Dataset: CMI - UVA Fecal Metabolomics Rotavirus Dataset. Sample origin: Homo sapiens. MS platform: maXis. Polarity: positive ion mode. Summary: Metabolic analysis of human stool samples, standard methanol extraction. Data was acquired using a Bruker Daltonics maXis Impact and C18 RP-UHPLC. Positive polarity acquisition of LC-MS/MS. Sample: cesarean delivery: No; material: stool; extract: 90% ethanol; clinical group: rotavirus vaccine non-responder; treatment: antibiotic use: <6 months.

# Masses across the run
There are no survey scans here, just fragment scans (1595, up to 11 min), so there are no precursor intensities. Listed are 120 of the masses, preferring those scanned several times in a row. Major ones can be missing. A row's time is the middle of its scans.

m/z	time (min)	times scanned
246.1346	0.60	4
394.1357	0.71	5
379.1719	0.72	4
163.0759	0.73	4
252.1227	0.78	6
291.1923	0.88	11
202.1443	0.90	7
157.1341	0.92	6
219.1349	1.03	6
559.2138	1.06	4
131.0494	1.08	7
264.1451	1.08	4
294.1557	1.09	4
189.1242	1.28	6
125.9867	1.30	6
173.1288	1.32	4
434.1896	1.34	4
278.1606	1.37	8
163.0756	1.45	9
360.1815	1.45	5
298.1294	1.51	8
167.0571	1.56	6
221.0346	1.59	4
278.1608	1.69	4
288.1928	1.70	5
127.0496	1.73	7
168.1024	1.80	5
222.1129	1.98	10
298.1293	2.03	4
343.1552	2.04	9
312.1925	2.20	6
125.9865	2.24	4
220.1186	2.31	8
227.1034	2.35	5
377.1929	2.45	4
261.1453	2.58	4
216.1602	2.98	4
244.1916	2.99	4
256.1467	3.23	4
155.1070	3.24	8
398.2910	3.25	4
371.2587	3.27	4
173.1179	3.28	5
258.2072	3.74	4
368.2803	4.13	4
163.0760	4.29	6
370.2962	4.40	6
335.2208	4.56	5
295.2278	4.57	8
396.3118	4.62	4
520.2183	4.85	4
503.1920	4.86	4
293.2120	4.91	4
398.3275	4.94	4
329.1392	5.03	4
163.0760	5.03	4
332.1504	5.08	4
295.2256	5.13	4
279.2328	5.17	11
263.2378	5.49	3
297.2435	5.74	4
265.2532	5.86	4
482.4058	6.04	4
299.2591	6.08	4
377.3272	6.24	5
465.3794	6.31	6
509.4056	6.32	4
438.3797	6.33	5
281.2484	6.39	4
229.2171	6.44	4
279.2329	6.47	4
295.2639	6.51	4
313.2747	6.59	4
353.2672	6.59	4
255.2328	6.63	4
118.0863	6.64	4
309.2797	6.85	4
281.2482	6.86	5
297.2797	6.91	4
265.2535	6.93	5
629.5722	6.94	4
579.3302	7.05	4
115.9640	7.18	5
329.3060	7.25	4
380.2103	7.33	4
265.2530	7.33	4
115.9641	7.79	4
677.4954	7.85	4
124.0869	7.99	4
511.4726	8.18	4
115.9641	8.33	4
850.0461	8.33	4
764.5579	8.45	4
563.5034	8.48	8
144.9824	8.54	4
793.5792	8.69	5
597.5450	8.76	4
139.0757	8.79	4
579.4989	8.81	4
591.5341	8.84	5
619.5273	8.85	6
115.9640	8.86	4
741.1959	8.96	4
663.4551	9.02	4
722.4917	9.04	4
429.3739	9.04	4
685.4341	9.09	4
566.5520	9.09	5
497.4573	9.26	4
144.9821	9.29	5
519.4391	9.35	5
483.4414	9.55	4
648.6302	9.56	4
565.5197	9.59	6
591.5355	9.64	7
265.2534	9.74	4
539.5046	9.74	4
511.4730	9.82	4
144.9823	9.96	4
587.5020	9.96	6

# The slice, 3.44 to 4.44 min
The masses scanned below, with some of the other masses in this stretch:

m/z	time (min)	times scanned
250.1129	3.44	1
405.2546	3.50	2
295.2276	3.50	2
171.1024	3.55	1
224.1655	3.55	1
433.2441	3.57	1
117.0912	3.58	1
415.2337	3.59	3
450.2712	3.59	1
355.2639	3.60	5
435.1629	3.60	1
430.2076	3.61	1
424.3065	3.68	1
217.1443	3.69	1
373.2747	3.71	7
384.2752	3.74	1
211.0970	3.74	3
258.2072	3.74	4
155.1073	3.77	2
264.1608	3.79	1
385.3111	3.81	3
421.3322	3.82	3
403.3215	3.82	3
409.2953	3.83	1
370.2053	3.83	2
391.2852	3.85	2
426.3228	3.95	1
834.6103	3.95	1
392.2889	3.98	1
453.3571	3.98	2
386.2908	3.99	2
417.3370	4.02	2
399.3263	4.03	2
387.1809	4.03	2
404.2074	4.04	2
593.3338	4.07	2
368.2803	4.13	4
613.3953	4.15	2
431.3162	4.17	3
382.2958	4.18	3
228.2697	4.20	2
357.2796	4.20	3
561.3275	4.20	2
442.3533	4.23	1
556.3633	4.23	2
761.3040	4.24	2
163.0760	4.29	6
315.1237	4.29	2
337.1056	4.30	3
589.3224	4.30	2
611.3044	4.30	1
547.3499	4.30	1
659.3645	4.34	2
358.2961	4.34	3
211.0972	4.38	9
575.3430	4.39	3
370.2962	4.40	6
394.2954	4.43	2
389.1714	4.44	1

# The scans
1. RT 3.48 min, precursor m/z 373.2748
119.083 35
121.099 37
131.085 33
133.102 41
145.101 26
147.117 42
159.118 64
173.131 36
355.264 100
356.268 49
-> The ion is C24H37O3+.

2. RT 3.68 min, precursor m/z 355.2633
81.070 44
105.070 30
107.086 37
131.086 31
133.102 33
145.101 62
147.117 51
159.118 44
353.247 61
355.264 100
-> The ion is C24H35O2+. Confidence 0.96.
Structure candidates for C24H34O2 [M+H]+, most likely first:
  CC(CCC(=O)O)C1CCC2C3=CCC4C=CCCC4(C)C3=CCC21C (in silico), p=0.17
  something else, p=0.83
Peak formulas, by exact mass:
  355.264 = C24H35O2+ precursor
  147.117 = C11H15+
  145.101 = C11H13+
  133.102 = C10H13+
  131.086 = C10H11+
  107.086 = C8H11+
  105.070 = C8H9+
  81.070 = C6H9+

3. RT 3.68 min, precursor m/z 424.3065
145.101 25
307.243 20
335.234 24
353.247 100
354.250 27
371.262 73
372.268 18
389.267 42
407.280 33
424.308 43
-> The ion is C24H42NO5+.

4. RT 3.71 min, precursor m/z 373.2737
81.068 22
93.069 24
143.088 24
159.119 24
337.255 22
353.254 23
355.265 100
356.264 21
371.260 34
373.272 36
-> The ion is C24H37O3+.

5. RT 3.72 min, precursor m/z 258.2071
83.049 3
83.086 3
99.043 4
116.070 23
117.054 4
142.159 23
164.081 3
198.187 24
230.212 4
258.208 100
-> The ion is C14H28NO3+. Confidence 0.97.
Peak formulas, by exact mass:
  258.208 = C14H28NO3+ precursor
  230.212 = C13H28NO2+
  142.159 = C9H20N+
  117.054 = C5H9O3+
  116.070 = C5H10NO2+
  83.086 = C6H11+
  83.049 = C5H7O+

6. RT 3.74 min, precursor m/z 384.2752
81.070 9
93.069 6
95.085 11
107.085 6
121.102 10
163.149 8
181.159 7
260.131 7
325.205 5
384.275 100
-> The ion is C21H38NO5+. Confidence 0.94.
Peak formulas, by exact mass:
  384.275 = C21H38NO5+ precursor
  181.159 = C12H21O+
  163.149 = C12H19+
  121.102 = C9H13+
  107.085 = C8H11+
  95.085 = C7H11+
  81.070 = C6H9+

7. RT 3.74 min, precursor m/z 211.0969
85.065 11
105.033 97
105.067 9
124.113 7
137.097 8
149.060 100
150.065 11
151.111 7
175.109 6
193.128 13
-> Likely formula C11H14O4 ([M+H]+, ion C11H15O4+). Confidence 0.97. Likely class: Benzene and substituted derivatives.
Structure candidates for C11H14O4 [M+H]+, most likely first:
  2-(2-Hydroxyethoxy)ethyl benzoate, O=C(OCCOCCO)c1ccccc1, p=0.39
  2-(methoxymethoxy)ethyl benzoate, COCOCCOC(=O)c1ccccc1, p=0.30
  2-(1-hydroxyethoxy)ethyl benzoate, CC(O)OCCOC(=O)c1ccccc1, p=0.03
  something else, p=0.28
Peak formulas, by exact mass:
  149.060 = C9H9O2+
  105.033 = C7H5O+
  85.065 = C5H9O+

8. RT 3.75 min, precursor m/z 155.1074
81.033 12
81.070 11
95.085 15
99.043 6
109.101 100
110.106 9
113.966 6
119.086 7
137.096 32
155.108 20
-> Likely formula C9H14O2 ([M+H]+, ion C9H15O2+). Confidence 0.96.
Structure candidates for C9H14O2 [M+H]+, most likely first:
  2-nonen-4-olide, CCCCCC1C=CC(=O)O1, p=0.43
  2-butan-2-yl-2,3-dihydropyran-6-one, CCC(C)C1CC=CC(=O)O1, p=0.05
  2-butyl-3-methyl-2H-furan-5-one, CCCCC1OC(=O)C=C1C, p=0.03
  something else, p=0.49
Peak formulas, by exact mass:
  155.108 = C9H15O2+ precursor
  137.096 = C9H13O+
  119.086 = C9H11+
  109.101 = C8H13+
  99.043 = C5H7O2+
  95.085 = C7H11+
  81.070 = C6H9+
  81.033 = C5H5O+

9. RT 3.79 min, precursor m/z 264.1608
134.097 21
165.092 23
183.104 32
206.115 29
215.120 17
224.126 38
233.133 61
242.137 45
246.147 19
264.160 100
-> Fragments with one fitting formula: 134.097 C9H12N+. Formula: undetermined. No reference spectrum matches.

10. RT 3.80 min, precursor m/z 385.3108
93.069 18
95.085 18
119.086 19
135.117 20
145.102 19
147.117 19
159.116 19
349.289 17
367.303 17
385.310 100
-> The ion is C26H41O2+. Confidence 1.00. Likely class: Steroids and steroid derivatives.
Peak formulas, by exact mass:
  385.310 = C26H41O2+ precursor
  349.289 = C26H37+
  159.116 = C12H15+
  147.117 = C11H15+
  145.102 = C11H13+
  135.117 = C10H15+
  119.086 = C9H11+
  95.085 = C7H11+

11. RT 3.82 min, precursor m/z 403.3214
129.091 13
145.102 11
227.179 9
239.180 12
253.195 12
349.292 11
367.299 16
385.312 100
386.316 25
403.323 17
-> The ion is C26H43O3+. Confidence 1.00. Likely class: Steroids and steroid derivatives.
Peak formulas, by exact mass:
  403.323 = C26H43O3+ precursor
  385.312 = C26H41O2+
  367.299 = C26H39O+
  227.179 = C17H23+
  145.102 = C11H13+
  129.091 = C7H13O2+

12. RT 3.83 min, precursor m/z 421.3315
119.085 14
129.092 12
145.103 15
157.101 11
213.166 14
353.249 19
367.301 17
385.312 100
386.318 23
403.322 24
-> The ion is C26H45O4+. Confidence 1.00. Likely class: Steroids and steroid derivatives.
Peak formulas, by exact mass:
  403.322 = C26H43O3+
  385.312 = C26H41O2+
  367.301 = C26H39O+
  157.101 = C12H13+
  129.092 = C7H13O2+
  119.085 = C9H11+

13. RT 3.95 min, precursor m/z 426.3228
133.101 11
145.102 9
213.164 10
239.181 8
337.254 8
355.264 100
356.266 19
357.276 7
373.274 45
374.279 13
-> Putatively cholic acid (C24H40O5, [M+NH4]+): CC(CCC(=O)O)C1CCC2C3C(O)CC4CC(O)CCC4(C)C3CC(O)C12C Regioisomers cannot be ruled out by MS2. Belongs to Lipids and lipid-like molecules > Steroids and steroid derivatives.
Peak formulas, by exact mass:
  373.274 = C24H37O3+
  355.264 = C24H35O2+
  337.254 = C24H33O+
  213.164 = C16H21+
  145.102 = C11H13+
  133.101 = C10H13+

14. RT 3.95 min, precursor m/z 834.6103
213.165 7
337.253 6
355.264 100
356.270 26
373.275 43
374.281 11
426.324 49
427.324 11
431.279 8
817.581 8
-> Comes out with scan 13, and the two masses fit one molecule, C24H40O5, as [M+NH4]+ there and [2M+NH4]+ here. That would make the ion C48H84NO10+.
Peak formulas, by exact mass:
  817.581 = C48H81O10+
  431.279 = C26H39O5+
  427.324 = C31H41N+•
  374.281 = C24H38O3+•
  373.275 = C24H37O3+
  355.264 = C24H35O2+
  337.253 = C24H33O+
  213.165 = C16H21+

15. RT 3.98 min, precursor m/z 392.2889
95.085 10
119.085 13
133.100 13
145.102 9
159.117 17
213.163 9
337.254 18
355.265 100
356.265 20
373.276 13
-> The ion is C24H39O4+. What was isolated is the M+1 isotope of that ion.

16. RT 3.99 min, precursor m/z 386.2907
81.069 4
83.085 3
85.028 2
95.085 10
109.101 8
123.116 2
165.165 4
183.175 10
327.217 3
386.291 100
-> The ion is C21H40NO5+. Confidence 1.00.
Peak formulas, by exact mass:
  386.291 = C21H40NO5+ precursor
  327.217 = C18H31O5+
  183.175 = C12H23O+
  165.165 = C12H21+
  123.116 = C9H15+
  109.101 = C8H13+
  95.085 = C7H11+
  85.028 = C4H5O2+
  83.085 = C6H11+
  81.069 = C6H9+

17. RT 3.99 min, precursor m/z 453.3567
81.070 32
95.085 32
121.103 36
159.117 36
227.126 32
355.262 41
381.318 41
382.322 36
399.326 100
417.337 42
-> Ion formula probably C27H49O5+. This scan alone may not settle the call. Confidence 0.88.
Peak formulas, by exact mass:
  417.337 = C27H45O3+
  399.326 = C27H43O2+
  382.322 = C27H42O+•
  355.262 = C24H35O2+
  159.117 = C12H15+
  95.085 = C7H11+
  81.070 = C6H9+

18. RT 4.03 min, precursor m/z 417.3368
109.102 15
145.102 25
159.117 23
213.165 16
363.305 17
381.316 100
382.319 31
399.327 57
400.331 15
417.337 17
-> Likely formula C27H48O5 ([M+H-2H2O]+, ion C27H45O3+). Confidence 0.86. Likely class: Steroids and steroid derivatives.
Structure candidates for C27H48O5 [M+H-2H2O]+, most likely first:
  CC(CO)CC(O)CC(C)C1CCC2C3C(O)CC4CC(O)CCC4(C)C3CC(O)C12C, p=0.06
  Latimerol, CC(CCCC(CO)CO)C1CCC2C3C(O)CC4CC(O)CCC4(C)C3CC(O)C12C, p=0.05
  5beta-Bufol, CC(CCCC(C)(O)CO)C1CCC2C3C(O)CC4CC(O)CCC4(C)C3CC(O)C12C, p=0.04
  something else, p=0.85
Peak formulas, by exact mass:
  417.337 = C27H45O3+ precursor
  399.327 = C27H43O2+
  381.316 = C27H41O+
  363.305 = C27H39+
  159.117 = C12H15+
  145.102 = C11H13+
  109.102 = C8H13+

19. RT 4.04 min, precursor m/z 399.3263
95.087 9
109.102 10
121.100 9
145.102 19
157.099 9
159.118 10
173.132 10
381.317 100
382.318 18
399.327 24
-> The ion is C27H43O2+. Confidence 0.96.
Structure candidates for C27H42O2 [M+H]+, most likely first:
  9,10-seco-5,7,10(19),22-cholestatetraene-1,3-diol, C=C1C(=CC=C2CCCC3(C)C2CCC3C(C)C=CCC(C)C)CC(O)CC1O, p=0.10
  something else, p=0.90
Peak formulas, by exact mass:
  399.327 = C27H43O2+ precursor
  381.317 = C27H41O+
  159.118 = C12H15+
  121.100 = C9H13+
  109.102 = C8H13+
  95.087 = C7H11+

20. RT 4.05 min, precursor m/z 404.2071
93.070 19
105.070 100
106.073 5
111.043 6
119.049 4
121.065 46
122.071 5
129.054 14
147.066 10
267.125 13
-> Likely formula C22H26O6 ([M+NH4]+, ion C22H30NO6+). Confidence 0.93.
Structure candidates for C22H26O6 [M+NH4]+, most likely first:
  Cc1ccc(C2OC3COC(c4ccc(C)cc4)OC3C(C(O)CO)O2)cc1, p=0.47
  Cc1ccc(C2OCC(C(O)C(O)C3COC(c4ccc(C)cc4)O3)O2)cc1, p=0.09
  Cc1ccccc1C1OC2COC(c3ccccc3C)OC2C(C(O)CO)O1, p=0.04
  Cc1ccc(C2OCC(C3OC(c4ccc(C)cc4)OC3C(O)CO)O2)cc1, p=0.03
  something else, p=0.37
Peak formulas, by exact mass:
  267.125 = C17H17NO2+•
  147.066 = C6H11O4+
  129.054 = C6H9O3+
  121.065 = C8H9O+
  119.049 = C8H7O+
  111.043 = C6H7O2+
  105.070 = C8H9+
  93.070 = C7H9+

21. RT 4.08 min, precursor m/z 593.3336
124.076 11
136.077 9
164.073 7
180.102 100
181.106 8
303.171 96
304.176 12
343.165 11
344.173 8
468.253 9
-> [M+H]+ of C33H44N4O6; best candidate, uncertain: Urobilinogen, CCC1=C(C)C(Cc2[nH]c(Cc3[nH]c(CC4NC(=O)C(C)=C4CC)c(C)c3CCC(=O)O)c(CCC(=O)O)c2C)NC1=O. Confidence 0.68. Likely class: Tetrapyrroles and derivatives.
Structure candidates for C33H44N4O6 [M+H]+, most likely first:
  Urobilinogen, CCC1=C(C)C(Cc2[nH]c(Cc3[nH]c(CC4NC(=O)C(C)=C4CC)c(C)c3CCC(=O)O)c(CCC(=O)O)c2C)NC1=O, p=0.68
  CCC1=C(C)C(Cc2[nH]c(Cc3[nH]c(CC4NC(=O)C(CC)=C4C)c(C)c3CCC(=O)O)c(CCC(=O)O)c2C)NC1=O, p=0.06
  something else, p=0.26
Peak formulas, by exact mass:
  468.253 = C31H34NO3+
  343.165 = C19H23N2O4+
  303.171 = C17H23N2O3+
  180.102 = C10H14NO2+
  136.077 = C8H10NO+
  124.076 = C7H10NO+

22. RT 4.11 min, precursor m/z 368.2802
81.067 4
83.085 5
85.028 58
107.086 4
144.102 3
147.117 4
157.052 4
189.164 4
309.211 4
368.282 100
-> The ion is C21H38NO4+. Confidence 1.00. Likely class: Fatty Acyls.
Peak formulas, by exact mass:
  368.282 = C21H38NO4+ precursor
  189.164 = C14H21+
  147.117 = C11H15+
  144.102 = C7H14NO2+
  107.086 = C8H11+
  85.028 = C4H5O2+
  83.085 = C6H11+

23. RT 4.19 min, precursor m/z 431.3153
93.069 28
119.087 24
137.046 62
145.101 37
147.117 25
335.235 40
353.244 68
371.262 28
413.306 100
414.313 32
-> The ion is C27H43O4+. This scan alone may not settle the call.

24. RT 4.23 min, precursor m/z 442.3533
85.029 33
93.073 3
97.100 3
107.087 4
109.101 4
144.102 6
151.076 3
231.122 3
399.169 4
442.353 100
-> Fragments are those of a acylcarnitine. Mass fits CAR 18:1;O, C25H47NO5, as [M+H]+. Only the carbons, unsaturation and extra oxygens of the chain are known.
Peak formulas, by exact mass:
  442.353 = C25H48NO5+ precursor
  231.122 = C11H19O5+
  151.076 = C9H11O2+
  144.102 = C7H14NO2+
  109.101 = C8H13+
  107.087 = C8H11+
  85.029 = C4H5O2+

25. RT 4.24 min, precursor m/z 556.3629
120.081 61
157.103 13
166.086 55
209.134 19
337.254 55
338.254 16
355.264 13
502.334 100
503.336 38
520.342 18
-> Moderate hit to Phe-CA, C1CC(C(C)CCC(=O)NC(Cc2ccccc2)C(=O)O)C2(C)C(O)CC3C(C(O)CC4CC(O)CCC43C)C12; C33H49NO6 as [M+H]+. The formula is firmer than the structure. Ambiguous: Phe-gMCA (CC(CCC(=O)NC(Cc1ccccc1)C(=O)O)C1CCC2C3C(O)C(O)C4CC(O)CCC4(C)C3CCC12C) fits too.
Peak formulas, by exact mass:
  520.342 = C33H46NO4+
  502.334 = C33H44NO3+
  355.264 = C24H35O2+
  338.254 = C16H36NO6+
  337.254 = C24H33O+
  166.086 = C9H12NO2+
  120.081 = C8H10N+

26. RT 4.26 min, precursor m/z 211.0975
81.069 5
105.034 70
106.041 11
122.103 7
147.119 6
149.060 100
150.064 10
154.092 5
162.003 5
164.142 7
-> [M+H]+ of C11H14O4, probably 2-(2-Hydroxyethoxy)ethyl benzoate, O=C(OCCOCCO)c1ccccc1. Confidence 0.77. Likely class: Benzene and substituted derivatives. This scan alone may not settle the call.
Structure candidates for C11H14O4 [M+H]+, most likely first:
  2-(2-Hydroxyethoxy)ethyl benzoate, O=C(OCCOCCO)c1ccccc1, p=0.77
  something else, p=0.23
Peak formulas, by exact mass:
  149.060 = C9H9O2+ (piece *CCOC(=O)c1ccccc1)
  106.041 = C7H6O+•
  105.034 = C7H5O+ benzoyl
  81.069 = C6H9+

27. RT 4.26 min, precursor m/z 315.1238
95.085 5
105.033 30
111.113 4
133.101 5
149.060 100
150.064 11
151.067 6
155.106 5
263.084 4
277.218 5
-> [M+H]+ of C18H18O5, probably Diethylene glycol dibenzoate, O=C(OCCOCCOC(=O)c1ccccc1)c1ccccc1. Confidence 0.79.
Structure candidates for C18H18O5 [M+H]+, most likely first:
  Diethylene glycol dibenzoate, O=C(OCCOCCOC(=O)c1ccccc1)c1ccccc1, p=0.79
  something else, p=0.21
Peak formulas, by exact mass:
  149.060 = C9H9O2+ (piece *CCOC(=O)c1ccccc1)
  133.101 = C10H13+
  105.033 = C7H5O+ benzoyl
  95.085 = C7H11+

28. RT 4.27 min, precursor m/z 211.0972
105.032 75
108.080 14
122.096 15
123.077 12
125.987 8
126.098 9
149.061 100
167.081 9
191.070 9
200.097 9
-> Likely formula C11H14O4 ([M+H]+, ion C11H15O4+).

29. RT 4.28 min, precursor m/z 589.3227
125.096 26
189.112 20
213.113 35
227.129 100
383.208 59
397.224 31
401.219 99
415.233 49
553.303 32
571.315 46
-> Ion formula probably C29H49O12+.
Peak formulas, by exact mass:
  553.303 = C29H45O10+
  415.233 = C21H35O8+
  401.219 = C20H33O8+
  383.208 = C20H31O7+
  227.129 = C12H19O4+
  213.113 = C11H17O4+
  189.112 = C9H17O4+
  125.096 = C8H13O+

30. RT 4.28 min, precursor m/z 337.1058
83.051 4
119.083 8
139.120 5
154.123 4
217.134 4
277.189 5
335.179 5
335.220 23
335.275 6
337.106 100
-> Fragments with one fitting formula: 154.123 C9H16NO+. Formula: undetermined. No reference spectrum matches.

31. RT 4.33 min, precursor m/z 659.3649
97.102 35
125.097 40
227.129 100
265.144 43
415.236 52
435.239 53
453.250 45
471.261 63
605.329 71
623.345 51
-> Ion formula probably C33H55O13+. This scan alone may not settle the call. Confidence 0.70.
Peak formulas, by exact mass:
  623.345 = C33H51O11+
  471.261 = C24H39O9+
  453.250 = C24H37O8+
  435.239 = C24H35O7+
  265.144 = C15H21O4+
  227.129 = C12H19O4+
  125.097 = C8H13O+
  97.102 = C7H13+

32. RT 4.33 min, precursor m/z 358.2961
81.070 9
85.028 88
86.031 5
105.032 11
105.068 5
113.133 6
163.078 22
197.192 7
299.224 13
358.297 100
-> Ion formula probably C20H40NO4+. Confidence 0.80. Likely class: Fatty Acyls.
Peak formulas, by exact mass:
  358.297 = C20H40NO4+ precursor
  113.133 = C8H17+
  85.028 = C4H5O2+
  81.070 = C6H9+

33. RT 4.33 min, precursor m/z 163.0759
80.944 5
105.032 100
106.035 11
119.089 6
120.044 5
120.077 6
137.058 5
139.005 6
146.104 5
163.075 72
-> Ion formula probably C10H11O2+. Possibly formed in the source.

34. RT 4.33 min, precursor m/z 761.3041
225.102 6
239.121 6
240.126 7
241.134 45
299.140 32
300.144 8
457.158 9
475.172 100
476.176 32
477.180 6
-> Ion formula probably C39H45N4O12+. Confidence 0.61.
Structure candidates for C39H44N4O12 [M+H]+, most likely first:
  Bilirubin glucuronide, C=CC1=C(C)C(=Cc2[nH]c(Cc3[nH]c(C=C4NC(=O)C(C)=C4C=C)c(C)c3CCC(=O)O)c(CCC(=O)OC3OC(C(=O)O)C(O)C(O)C3O)c2C)NC1=O, p=0.16
  C=CC1=C(C)C(=Cc2[nH]c(Cc3c(CCC(=O)O)c(C)c(C=C4NC(=O)C(C)=C4C=C)n3C3OC(C(=O)O)C(O)C(O)C3O)c(CCC(=O)O)c2C)NC1=O (in silico), p=0.06
  mono(glucosyluronic acid)bilirubin, C=CC1=C(C)C(=Cc2[nH]c(Cc3[nH]c(C=C4NC(=O)C(C)=C4C=C)c(C)c3CCC(=O)OC3OC(C(=O)O)C(O)C(O)C3O)c(CCC(=O)O)c2C)NC1=O, p=0.05
  C=CC1=C(C)C(=Cc2[nH]c(Cc3[nH]c(C=C4NC(=O)C(C)=C4C=C)c(C)c3CCC(=O)O)c(CCC(=O)OC3C(O)C(O)OC(C(=O)O)C3O)c2C)NC1=O, p=0.03
  something else, p=0.70
Peak formulas, by exact mass:
  475.172 = C23H27N2O9+
  299.140 = C17H19N2O3+
  241.134 = C15H17N2O+
  225.102 = C14H13N2O+

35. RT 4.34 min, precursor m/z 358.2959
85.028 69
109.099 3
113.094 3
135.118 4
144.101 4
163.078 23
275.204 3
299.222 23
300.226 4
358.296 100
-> Lipid: CAR 13:0 (C20H39NO4, [M+H]+). The spectrum gives chain length, not branching or attachment site.
Peak formulas, by exact mass:
  358.296 = C20H40NO4+ precursor
  299.222 = C17H31O4+
  144.101 = C7H14NO2+
  135.118 = C10H15+
  85.028 = C4H5O2+

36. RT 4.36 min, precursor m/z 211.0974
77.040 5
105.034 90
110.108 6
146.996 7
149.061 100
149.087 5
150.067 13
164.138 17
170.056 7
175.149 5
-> [M+H]+ of C11H14O4, probably 2-(2-Hydroxyethoxy)ethyl benzoate, O=C(OCCOCCO)c1ccccc1. Confidence 0.77. Likely class: Benzene and substituted derivatives. This scan alone may not settle the call.
Structure candidates for C11H14O4 [M+H]+, most likely first:
  2-(2-Hydroxyethoxy)ethyl benzoate, O=C(OCCOCCO)c1ccccc1, p=0.77
  something else, p=0.23
Peak formulas, by exact mass:
  150.067 = C9H10O2+•
  149.061 = C9H9O2+ (piece *CCOC(=O)c1ccccc1)
  105.034 = C7H5O+ benzoyl

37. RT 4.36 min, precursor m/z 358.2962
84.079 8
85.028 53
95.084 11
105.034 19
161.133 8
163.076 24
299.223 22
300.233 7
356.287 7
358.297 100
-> Ion formula probably C20H40NO4+. Confidence 0.80.
Peak formulas, by exact mass:
  358.297 = C20H40NO4+ precursor
  299.223 = C17H31O4+
  163.076 = C10H11O2+
  161.133 = C12H17+
  105.034 = C7H5O+
  85.028 = C4H5O2+

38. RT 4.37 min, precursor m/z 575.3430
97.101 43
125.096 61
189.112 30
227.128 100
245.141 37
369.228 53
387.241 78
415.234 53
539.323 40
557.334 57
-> Ion formula probably C29H51O11+.
Peak formulas, by exact mass:
  557.334 = C29H49O10+
  539.323 = C29H47O9+
  415.234 = C21H35O8+
  369.228 = C20H33O6+
  227.128 = C12H19O4+
  189.112 = C9H17O4+
  125.096 = C8H13O+
  97.101 = C7H13+

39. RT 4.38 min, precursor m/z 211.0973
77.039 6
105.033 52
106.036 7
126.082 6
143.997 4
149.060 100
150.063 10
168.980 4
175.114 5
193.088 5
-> [M+H]+ of C11H14O4, probably 2-(2-Hydroxyethoxy)ethyl benzoate, O=C(OCCOCCO)c1ccccc1. Confidence 0.77. Likely class: Benzene and substituted derivatives. This scan alone may not settle the call.
Structure candidates for C11H14O4 [M+H]+, most likely first:
  2-(2-Hydroxyethoxy)ethyl benzoate, O=C(OCCOCCO)c1ccccc1, p=0.77
  something else, p=0.23
Peak formulas, by exact mass:
  149.060 = C9H9O2+ (piece *CCOC(=O)c1ccccc1)
  105.033 = C7H5O+ benzoyl
  77.039 = C6H5+ phenyl

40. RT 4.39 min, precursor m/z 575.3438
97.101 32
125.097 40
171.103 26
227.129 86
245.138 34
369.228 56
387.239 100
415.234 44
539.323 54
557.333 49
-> Ion formula probably C29H51O11+.
Peak formulas, by exact mass:
  557.333 = C29H49O10+
  539.323 = C29H47O9+
  415.234 = C21H35O8+
  387.239 = C20H35O7+
  369.228 = C20H33O6+
  245.138 = C12H21O5+
  227.129 = C12H19O4+
  171.103 = C9H15O3+
  125.097 = C8H13O+
  97.101 = C7H13+

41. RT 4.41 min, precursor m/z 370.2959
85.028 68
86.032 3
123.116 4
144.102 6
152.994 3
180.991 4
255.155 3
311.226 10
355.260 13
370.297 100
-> The ion is C21H40NO4+. This scan alone may not settle the call. Confidence 0.97.
Peak formulas, by exact mass:
  144.102 = C7H14NO2+
  123.116 = C9H15+
  85.028 = C4H5O2+

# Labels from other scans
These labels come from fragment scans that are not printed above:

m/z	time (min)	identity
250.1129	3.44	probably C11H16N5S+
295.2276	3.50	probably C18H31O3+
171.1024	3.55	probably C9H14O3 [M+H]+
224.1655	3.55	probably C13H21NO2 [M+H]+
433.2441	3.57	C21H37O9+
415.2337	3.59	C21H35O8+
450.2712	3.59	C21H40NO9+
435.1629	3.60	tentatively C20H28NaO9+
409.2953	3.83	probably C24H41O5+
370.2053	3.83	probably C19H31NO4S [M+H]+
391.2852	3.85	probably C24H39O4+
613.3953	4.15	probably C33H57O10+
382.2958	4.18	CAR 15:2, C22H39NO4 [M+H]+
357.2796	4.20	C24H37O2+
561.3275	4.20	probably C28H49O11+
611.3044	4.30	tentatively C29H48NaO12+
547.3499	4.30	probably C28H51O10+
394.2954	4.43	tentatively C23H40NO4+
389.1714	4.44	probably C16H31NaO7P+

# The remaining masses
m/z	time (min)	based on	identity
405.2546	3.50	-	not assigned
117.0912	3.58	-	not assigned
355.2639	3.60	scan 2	C24H35O2+
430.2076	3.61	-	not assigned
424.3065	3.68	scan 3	probably C24H42NO5+
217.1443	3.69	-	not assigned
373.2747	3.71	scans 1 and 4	probably C24H37O3+
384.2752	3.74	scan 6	C21H38NO5+
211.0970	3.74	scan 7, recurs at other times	probably C11H14O4 [M+H]+ (perhaps background, or a peak's tail)
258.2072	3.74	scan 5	C14H28NO3+
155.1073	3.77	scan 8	probably C9H14O2 [M+H]+
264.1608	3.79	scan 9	not assigned
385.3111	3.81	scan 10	C26H41O2+
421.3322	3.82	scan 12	C26H45O4+
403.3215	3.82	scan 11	C26H43O3+
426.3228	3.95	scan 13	putatively cholic acid, C24H40O5 [M+NH4]+
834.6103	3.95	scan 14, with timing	probably [2M+NH4]+ of the molecule that gives 426.3228 (putatively cholic acid)
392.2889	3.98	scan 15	perhaps an isotope peak of C24H39O4+
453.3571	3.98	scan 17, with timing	probably [M+H]+ of the molecule that gives 417.3370 (C27H48O5)
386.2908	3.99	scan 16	C21H40NO5+
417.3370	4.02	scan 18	probably C27H48O5 [M+H-2H2O]+
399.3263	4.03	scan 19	C27H43O2+
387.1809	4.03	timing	probably [M+H]+ of the molecule that gives 404.2074 (C22H26O6)
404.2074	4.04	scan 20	probably C22H26O6 [M+NH4]+
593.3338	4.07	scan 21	tentatively Urobilinogen, C33H44N4O6 [M+H]+
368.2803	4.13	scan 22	C21H38NO4+
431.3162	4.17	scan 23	probably C27H43O4+
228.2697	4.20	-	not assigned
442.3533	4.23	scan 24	CAR 18:1;O, C25H47NO5 [M+H]+
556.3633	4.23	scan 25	tentatively Phe-CA or an isomer, C33H49NO6 [M+H]+
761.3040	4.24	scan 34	tentatively C39H45N4O12+
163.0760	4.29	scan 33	tentatively C10H11O2+
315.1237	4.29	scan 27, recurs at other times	likely Diethylene glycol dibenzoate, C18H18O5 [M+H]+, usually a lab contaminant (perhaps background, or a peak's tail)
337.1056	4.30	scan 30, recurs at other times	not assigned (perhaps background, or a peak's tail)
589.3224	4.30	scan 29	tentatively C29H49O12+
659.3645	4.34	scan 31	tentatively C33H55O13+
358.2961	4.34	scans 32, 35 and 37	CAR 13:0, C20H39NO4 [M+H]+
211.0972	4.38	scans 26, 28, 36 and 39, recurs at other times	likely 2-(2-Hydroxyethoxy)ethyl benzoate, C11H14O4 [M+H]+, usually a lab contaminant (perhaps background, or a peak's tail)
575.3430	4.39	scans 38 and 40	tentatively C29H51O11+
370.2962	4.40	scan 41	probably C21H40NO4+

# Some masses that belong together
- At 3.95 min, 2 masses probably come from one molecule, putatively cholic acid (C24H40O5): 426.3228 [M+NH4]+ and 834.6103 [2M+NH4]+.
- At 4.02 min, 2 masses probably come from one molecule, C27H48O5: 417.3370 [M+H-2H2O]+ and 453.3571 [M+H]+.
- At 4.04 min, 2 masses probably come from one molecule, C22H26O6: 404.2074 [M+NH4]+ and 387.1809 [M+H]+.